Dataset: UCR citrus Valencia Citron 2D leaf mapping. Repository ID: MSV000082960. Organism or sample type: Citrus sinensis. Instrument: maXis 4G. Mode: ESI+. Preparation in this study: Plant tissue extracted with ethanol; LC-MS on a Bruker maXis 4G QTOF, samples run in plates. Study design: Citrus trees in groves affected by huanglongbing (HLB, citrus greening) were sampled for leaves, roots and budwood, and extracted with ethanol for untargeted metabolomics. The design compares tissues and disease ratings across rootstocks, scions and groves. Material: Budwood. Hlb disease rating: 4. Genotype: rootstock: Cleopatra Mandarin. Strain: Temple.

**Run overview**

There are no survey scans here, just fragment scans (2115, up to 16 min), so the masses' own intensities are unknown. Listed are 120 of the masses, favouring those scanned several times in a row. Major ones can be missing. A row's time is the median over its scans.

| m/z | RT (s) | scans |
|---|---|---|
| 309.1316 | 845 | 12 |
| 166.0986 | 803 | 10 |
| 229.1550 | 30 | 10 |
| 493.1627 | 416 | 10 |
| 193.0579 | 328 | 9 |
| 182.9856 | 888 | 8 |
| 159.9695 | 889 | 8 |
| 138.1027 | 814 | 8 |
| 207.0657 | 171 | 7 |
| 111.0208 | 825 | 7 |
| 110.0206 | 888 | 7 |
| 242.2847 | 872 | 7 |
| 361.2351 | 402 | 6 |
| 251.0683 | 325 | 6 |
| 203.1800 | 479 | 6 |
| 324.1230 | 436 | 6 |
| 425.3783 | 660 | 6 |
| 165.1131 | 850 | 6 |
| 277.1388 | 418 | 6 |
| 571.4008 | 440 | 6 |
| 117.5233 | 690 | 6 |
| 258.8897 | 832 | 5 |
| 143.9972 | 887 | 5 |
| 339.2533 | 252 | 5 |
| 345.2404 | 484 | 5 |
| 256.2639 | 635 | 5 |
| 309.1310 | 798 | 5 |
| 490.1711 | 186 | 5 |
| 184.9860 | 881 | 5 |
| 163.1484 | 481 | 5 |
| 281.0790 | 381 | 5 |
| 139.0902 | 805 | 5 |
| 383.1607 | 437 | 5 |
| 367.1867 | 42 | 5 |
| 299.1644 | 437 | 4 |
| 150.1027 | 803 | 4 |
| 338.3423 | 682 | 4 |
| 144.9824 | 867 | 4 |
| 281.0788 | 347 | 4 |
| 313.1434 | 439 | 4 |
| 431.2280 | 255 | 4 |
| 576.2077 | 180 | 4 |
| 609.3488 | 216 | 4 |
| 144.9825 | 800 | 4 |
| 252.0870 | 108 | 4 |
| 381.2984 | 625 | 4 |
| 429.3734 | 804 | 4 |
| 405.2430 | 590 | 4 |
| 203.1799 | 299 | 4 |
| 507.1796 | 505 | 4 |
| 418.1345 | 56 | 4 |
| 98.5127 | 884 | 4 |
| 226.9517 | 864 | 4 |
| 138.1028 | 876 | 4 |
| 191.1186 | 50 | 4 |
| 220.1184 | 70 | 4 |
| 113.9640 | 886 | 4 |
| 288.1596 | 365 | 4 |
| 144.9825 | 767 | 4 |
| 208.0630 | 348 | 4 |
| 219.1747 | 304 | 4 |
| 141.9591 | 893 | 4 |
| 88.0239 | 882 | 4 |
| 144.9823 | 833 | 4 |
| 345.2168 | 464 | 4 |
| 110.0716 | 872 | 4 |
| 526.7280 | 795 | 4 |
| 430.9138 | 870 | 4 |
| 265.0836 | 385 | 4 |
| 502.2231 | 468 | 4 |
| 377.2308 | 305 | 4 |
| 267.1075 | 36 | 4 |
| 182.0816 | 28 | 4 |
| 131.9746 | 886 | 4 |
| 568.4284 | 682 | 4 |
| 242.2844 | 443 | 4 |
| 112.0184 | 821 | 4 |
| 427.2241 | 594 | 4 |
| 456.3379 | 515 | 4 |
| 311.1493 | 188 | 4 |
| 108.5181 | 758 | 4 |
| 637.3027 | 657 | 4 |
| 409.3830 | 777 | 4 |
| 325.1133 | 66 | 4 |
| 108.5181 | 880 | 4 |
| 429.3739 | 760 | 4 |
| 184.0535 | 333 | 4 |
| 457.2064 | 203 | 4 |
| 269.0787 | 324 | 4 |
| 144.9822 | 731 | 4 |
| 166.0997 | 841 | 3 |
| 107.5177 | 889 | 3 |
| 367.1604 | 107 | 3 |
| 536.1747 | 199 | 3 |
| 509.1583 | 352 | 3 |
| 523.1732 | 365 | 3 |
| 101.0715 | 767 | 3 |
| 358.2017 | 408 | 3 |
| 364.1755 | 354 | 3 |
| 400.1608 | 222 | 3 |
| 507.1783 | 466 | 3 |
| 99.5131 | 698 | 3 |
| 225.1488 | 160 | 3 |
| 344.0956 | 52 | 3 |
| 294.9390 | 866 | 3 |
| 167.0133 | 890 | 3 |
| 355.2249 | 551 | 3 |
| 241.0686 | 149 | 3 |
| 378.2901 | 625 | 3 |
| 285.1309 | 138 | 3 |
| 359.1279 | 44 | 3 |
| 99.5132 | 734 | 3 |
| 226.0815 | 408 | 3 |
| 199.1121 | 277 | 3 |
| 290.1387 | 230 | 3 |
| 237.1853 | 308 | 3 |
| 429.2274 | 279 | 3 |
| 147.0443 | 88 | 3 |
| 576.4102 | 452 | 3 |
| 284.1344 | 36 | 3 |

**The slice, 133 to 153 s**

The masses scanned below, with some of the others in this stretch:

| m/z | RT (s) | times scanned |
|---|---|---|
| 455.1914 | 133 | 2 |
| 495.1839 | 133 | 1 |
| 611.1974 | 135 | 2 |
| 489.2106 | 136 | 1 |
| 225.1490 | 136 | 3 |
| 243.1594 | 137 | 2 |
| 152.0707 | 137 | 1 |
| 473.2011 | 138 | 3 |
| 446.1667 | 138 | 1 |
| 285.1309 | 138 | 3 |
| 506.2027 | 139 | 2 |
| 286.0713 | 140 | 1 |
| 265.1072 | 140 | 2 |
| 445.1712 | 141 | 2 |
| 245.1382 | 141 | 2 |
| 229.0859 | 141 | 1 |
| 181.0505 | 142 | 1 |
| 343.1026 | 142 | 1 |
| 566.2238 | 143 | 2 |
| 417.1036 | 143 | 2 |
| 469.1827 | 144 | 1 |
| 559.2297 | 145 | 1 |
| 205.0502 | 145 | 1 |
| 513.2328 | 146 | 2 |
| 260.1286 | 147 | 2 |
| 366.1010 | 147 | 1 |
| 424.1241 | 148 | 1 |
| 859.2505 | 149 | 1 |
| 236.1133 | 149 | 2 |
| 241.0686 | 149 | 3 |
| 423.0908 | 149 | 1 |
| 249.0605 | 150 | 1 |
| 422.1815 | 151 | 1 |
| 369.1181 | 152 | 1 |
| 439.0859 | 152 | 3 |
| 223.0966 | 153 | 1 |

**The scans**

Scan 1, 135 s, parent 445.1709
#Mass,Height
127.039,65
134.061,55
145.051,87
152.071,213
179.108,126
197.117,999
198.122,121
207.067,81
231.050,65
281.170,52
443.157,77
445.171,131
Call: Ion C20H29O11+, likely [M+H]+ of C20H28O11; structure open.
Assigned peaks:
  127.039 C6H7O3+
  179.108 C11H15O2+
  197.117 C11H17O3+
  207.067 C11H11O4+
  231.050 C9H11O7+
  445.171 precursor

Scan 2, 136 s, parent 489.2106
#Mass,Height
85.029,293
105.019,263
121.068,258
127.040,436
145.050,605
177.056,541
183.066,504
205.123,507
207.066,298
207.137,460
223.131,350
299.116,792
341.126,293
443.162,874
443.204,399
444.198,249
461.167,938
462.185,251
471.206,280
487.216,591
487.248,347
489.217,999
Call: Fragments with one fitting formula: 105.019 C3H5O4+, 85.029 C4H5O2+.

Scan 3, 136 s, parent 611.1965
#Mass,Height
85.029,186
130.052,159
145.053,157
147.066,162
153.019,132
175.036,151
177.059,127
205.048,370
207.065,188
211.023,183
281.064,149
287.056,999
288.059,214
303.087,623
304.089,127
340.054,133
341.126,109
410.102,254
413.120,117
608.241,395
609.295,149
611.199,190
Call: Ion formula C28H35O15+; adduct and structure open. This scan alone may not settle the call.

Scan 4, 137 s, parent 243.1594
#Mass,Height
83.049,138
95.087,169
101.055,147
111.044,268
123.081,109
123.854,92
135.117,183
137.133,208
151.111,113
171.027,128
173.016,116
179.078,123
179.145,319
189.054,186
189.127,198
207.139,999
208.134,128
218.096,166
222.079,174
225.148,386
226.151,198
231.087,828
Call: Tentative composition C13H23O4+.

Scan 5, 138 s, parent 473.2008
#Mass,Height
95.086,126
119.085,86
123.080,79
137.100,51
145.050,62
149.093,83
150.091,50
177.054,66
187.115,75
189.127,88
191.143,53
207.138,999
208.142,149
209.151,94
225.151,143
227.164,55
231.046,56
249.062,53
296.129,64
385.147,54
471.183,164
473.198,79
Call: Tentative composition C22H33O11+. This scan alone may not settle the call.
Assigned peaks:
  95.086 C7H11+
  119.085 C9H11+
  123.080 C8H11O+
  145.050 C6H9O4+
  189.127 C13H17O+
  191.143 C13H19O+
  207.138 C13H19O2+
  249.062 C9H13O8+
  473.198 precursor

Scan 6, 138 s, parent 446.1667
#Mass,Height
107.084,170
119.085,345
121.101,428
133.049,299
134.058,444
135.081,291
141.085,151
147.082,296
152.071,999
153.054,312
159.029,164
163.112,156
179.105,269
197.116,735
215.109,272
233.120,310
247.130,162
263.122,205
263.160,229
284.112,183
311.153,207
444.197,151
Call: Ion C19H28NO11+, likely [M+H]+ of C19H27NO11; structure open. This scan alone may not settle the call.
Candidates for C19H27NO11 [M+H]+, with the chance of each:
  Lucuminamide, NC(=O)C(OC1OC(COC2OCC(O)C(O)C2O)C(O)C(O)C1O)c1ccccc1: 0.12
  not listed: 0.88
Assigned peaks:
  119.085 C9H11+
  121.101 C9H13+
  133.049 C5H9O4+
  135.081 C9H11O+
  147.082 C10H11O+
  152.071 C8H10NO2+
  159.029 C6H7O5+
  163.112 C11H15O+
  233.120 C17H15N+•

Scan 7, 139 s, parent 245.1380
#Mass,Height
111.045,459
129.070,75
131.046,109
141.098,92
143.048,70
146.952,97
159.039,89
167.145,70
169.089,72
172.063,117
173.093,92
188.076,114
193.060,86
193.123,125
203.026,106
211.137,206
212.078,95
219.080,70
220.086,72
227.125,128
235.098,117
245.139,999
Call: Tentative composition C12H21O5+. This scan alone may not settle the call.

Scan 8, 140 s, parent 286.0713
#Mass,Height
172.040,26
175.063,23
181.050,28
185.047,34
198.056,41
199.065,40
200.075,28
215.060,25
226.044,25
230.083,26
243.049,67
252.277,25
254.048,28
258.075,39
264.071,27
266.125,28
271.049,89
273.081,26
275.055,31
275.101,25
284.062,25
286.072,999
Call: Tentative composition C15H12NO5+.

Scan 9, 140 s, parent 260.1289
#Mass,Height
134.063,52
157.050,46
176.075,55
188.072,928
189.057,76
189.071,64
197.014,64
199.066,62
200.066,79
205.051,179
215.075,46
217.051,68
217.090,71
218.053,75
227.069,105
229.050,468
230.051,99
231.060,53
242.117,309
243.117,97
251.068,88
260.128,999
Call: Ion C15H18NO3+, likely [M+H]+ of C15H17NO3; structure open.

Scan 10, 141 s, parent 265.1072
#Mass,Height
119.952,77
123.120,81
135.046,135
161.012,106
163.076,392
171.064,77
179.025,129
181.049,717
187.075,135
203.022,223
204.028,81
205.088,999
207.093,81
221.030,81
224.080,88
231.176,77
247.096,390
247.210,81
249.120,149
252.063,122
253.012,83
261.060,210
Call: Tentative composition C14H17O5+. Much of the strong signal is not assigned to this ion.

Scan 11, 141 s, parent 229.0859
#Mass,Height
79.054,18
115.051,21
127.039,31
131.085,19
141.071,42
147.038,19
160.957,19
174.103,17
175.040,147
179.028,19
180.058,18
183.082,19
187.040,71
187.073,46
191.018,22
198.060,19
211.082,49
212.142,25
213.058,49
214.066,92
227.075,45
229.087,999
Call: Ion formula C14H13O3+; adduct and structure open.

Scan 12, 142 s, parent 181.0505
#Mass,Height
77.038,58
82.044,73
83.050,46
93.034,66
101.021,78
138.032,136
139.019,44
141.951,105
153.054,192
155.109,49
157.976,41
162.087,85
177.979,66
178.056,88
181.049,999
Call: Fragments with one fitting formula: 93.034 C6H5O+, 83.050 C5H7O+, 77.038 C6H5+.

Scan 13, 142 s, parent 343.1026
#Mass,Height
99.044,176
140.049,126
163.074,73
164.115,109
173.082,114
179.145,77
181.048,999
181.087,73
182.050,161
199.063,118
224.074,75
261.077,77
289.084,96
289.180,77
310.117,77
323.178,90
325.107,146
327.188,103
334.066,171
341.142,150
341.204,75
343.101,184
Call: Tentative composition C15H19O9+. This scan alone may not settle the call.

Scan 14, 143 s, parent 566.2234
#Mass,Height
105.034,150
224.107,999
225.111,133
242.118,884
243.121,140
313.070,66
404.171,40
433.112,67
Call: Ion C27H36NO12+, likely [M+H]+ of C27H35NO12; structure open.
Assigned peaks:
  105.034 C7H5O+
  224.107 C15H14NO+
  242.118 C15H16NO2+
  313.070 C17H13O6+
  404.171 C21H26NO7+

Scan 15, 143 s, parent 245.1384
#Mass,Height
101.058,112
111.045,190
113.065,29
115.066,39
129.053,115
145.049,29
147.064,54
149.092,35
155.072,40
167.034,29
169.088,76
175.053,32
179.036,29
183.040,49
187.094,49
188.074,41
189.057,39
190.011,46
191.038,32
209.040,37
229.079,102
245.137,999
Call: Fragments with one fitting formula: 111.045 C6H7O2+.

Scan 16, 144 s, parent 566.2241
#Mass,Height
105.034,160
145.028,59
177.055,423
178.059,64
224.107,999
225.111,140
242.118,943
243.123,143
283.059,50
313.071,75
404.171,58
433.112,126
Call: Ion C27H36NO12+, likely [M+H]+ of C27H35NO12; structure open.
Assigned peaks:
  105.034 C7H5O+
  145.028 C9H5O2+
  177.055 C10H9O3+
  224.107 C15H14NO+
  242.118 C15H16NO2+
  313.071 C17H13O6+
  404.171 C21H26NO7+

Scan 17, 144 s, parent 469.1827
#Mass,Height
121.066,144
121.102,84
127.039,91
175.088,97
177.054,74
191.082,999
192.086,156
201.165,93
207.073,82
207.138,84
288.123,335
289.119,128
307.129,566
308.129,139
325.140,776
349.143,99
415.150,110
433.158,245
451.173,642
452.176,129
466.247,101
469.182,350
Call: Neutral losses: H2O to 451.173, 3 H2O to 415.150, C6H10O5 to 307.129, C6H12O6 to 289.119. Fragments with one fitting formula: 121.102 C9H13+, 121.066 C8H9O+.

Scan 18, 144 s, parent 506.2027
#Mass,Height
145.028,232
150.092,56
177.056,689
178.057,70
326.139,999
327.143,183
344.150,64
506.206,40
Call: Tentative composition C25H32NO10+.
Assigned peaks:
  145.028 C9H5O2+
  150.092 C9H12NO+
  177.056 C10H9O3+
  326.139 C19H20NO4+
  344.150 C19H22NO5+
  506.206 precursor

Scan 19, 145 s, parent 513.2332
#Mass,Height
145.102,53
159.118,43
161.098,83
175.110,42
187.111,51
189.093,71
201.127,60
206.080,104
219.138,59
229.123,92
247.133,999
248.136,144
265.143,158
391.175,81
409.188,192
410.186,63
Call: Ion C25H37O11+, likely [M+H]+ of C25H36O11; structure open.
Assigned peaks:
  145.102 C11H13+
  159.118 C12H15+
  229.123 C15H17O2+
  247.133 C15H19O3+
  265.143 C15H21O4+
  391.175 C21H27O7+
  409.188 C21H29O8+

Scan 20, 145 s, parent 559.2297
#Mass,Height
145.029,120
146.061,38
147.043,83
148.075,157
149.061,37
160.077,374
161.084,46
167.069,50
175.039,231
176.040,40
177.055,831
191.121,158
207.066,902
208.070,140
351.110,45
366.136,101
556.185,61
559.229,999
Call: Ion C28H35N2O10+, likely [M+H]+ of C28H34N2O10; structure open.
Candidates for C28H34N2O10 [M+H]+, with the chance of each:
  CNCCc1c[nH]c2ccc(OC3OC(COC(=O)C=Cc4cc(OC)c(O)c(OC)c4)C(O)C(O)C3O)cc12 (in silico): 0.16
  not listed: 0.84
Assigned peaks:
  145.029 C9H5O2+
  146.061 C9H8NO+
  160.077 C10H10NO+
  175.039 C10H7O3+
  177.055 C10H9O3+
  207.066 C11H11O4+
  351.110 C17H19O8+
  366.136 C21H20NO5+
  559.229 precursor

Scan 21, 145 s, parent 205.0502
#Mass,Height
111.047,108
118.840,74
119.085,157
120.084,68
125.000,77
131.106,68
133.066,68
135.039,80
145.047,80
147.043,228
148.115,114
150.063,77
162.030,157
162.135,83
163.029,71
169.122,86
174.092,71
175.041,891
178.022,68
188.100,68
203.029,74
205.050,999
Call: Tentative composition C11H9O4+.

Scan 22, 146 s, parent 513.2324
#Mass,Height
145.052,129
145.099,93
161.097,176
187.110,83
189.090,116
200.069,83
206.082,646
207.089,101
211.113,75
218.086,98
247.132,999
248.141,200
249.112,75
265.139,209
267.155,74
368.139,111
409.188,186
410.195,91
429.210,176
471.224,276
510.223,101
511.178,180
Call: Ion formula C25H37O11+; adduct and structure open. This scan alone may not settle the call.

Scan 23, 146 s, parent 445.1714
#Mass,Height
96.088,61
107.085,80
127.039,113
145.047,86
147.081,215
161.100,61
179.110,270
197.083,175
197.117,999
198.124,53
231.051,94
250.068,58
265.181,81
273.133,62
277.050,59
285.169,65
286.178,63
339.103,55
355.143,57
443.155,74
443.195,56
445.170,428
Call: Ion C20H29O11+, likely [M+H]+ of C20H28O11; structure open.
Assigned peaks:
  127.039 C6H7O3+
  147.081 C10H11O+
  197.117 C11H17O3+
  231.051 C9H11O7+
  265.181 C16H25O3+
  273.133 C13H21O6+
  285.169 C15H25O5+
  445.170 precursor

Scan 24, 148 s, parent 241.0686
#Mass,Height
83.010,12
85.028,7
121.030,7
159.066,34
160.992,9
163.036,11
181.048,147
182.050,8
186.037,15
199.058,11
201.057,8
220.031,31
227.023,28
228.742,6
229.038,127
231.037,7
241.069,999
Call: [M+Na]+ of C9H14O6, probably triacetin, CC(=O)OCC(COC(C)=O)OC(C)=O.

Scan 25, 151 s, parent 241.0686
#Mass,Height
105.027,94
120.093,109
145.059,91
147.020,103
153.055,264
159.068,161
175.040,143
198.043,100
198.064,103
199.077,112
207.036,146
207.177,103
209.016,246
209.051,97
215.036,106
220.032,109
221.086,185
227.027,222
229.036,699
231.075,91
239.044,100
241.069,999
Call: Ion formula C9H14NaO6+; adduct and structure open. This scan alone may not settle the call. Much of the strong signal is not assigned to this ion.

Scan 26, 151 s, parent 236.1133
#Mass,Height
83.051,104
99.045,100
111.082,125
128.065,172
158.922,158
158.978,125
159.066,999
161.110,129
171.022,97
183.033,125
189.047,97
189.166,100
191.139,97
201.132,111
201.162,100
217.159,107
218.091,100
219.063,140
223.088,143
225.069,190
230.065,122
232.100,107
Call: Elutes with scan 24, and the two masses fit one molecule, C9H14O6, as [M+Na]+ there and [M+NH4]+ here. That would make the ion C9H18NO6+.

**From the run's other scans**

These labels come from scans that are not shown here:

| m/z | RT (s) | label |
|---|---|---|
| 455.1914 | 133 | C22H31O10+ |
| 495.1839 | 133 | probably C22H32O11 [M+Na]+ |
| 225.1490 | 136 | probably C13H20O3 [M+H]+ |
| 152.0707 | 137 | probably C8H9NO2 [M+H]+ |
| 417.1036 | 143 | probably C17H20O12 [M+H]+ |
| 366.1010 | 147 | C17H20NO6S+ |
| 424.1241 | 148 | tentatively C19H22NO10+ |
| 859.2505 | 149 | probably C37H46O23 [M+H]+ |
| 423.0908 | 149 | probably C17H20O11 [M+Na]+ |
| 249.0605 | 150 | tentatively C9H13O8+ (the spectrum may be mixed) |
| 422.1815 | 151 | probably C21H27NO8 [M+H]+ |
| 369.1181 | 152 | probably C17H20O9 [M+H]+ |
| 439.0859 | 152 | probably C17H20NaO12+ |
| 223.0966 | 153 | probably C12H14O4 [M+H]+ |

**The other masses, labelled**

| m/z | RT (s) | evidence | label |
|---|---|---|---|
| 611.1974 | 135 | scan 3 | probably C28H35O15+ |
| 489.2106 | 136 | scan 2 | unknown |
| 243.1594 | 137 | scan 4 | tentatively C13H23O4+ |
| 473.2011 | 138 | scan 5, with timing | probably [M+H]+ of the molecule that gives 495.1839 (C22H32O11) |
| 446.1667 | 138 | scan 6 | probably C19H27NO11 [M+H]+ |
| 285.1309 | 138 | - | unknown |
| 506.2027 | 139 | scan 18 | tentatively C25H32NO10+ |
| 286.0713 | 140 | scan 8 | tentatively C15H12NO5+ |
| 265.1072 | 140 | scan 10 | tentatively C14H17O5+ (the spectrum may be mixed) |
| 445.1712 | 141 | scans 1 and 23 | probably C20H28O11 [M+H]+ |
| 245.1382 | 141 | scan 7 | tentatively C12H21O5+ |
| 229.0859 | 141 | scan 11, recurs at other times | probably C14H13O3+ (perhaps background, or a peak's tail) |
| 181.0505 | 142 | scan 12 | unknown |
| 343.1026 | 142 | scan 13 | tentatively C15H19O9+ |
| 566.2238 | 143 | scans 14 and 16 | probably C27H35NO12 [M+H]+ |
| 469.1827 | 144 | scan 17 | unknown |
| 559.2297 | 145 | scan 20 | probably C28H34N2O10 [M+H]+ |
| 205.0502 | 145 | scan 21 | tentatively C11H9O4+ |
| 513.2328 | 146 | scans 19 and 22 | probably C25H36O11 [M+H]+ |
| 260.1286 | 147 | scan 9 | probably C15H17NO3 [M+H]+ |
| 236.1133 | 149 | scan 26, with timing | probably [M+NH4]+ of the molecule that gives 241.0686 (likely triacetin) |
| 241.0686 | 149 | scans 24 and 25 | likely triacetin, C9H14O6 [M+Na]+ |

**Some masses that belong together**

- At 133 s, 2 masses probably come from one molecule, C22H32O11: 495.1839 [M+Na]+ and 473.2011 [M+H]+.
- At 149 s, 2 masses probably come from one molecule, likely triacetin (C9H14O6): 241.0686 [M+Na]+ and 236.1133 [M+NH4]+.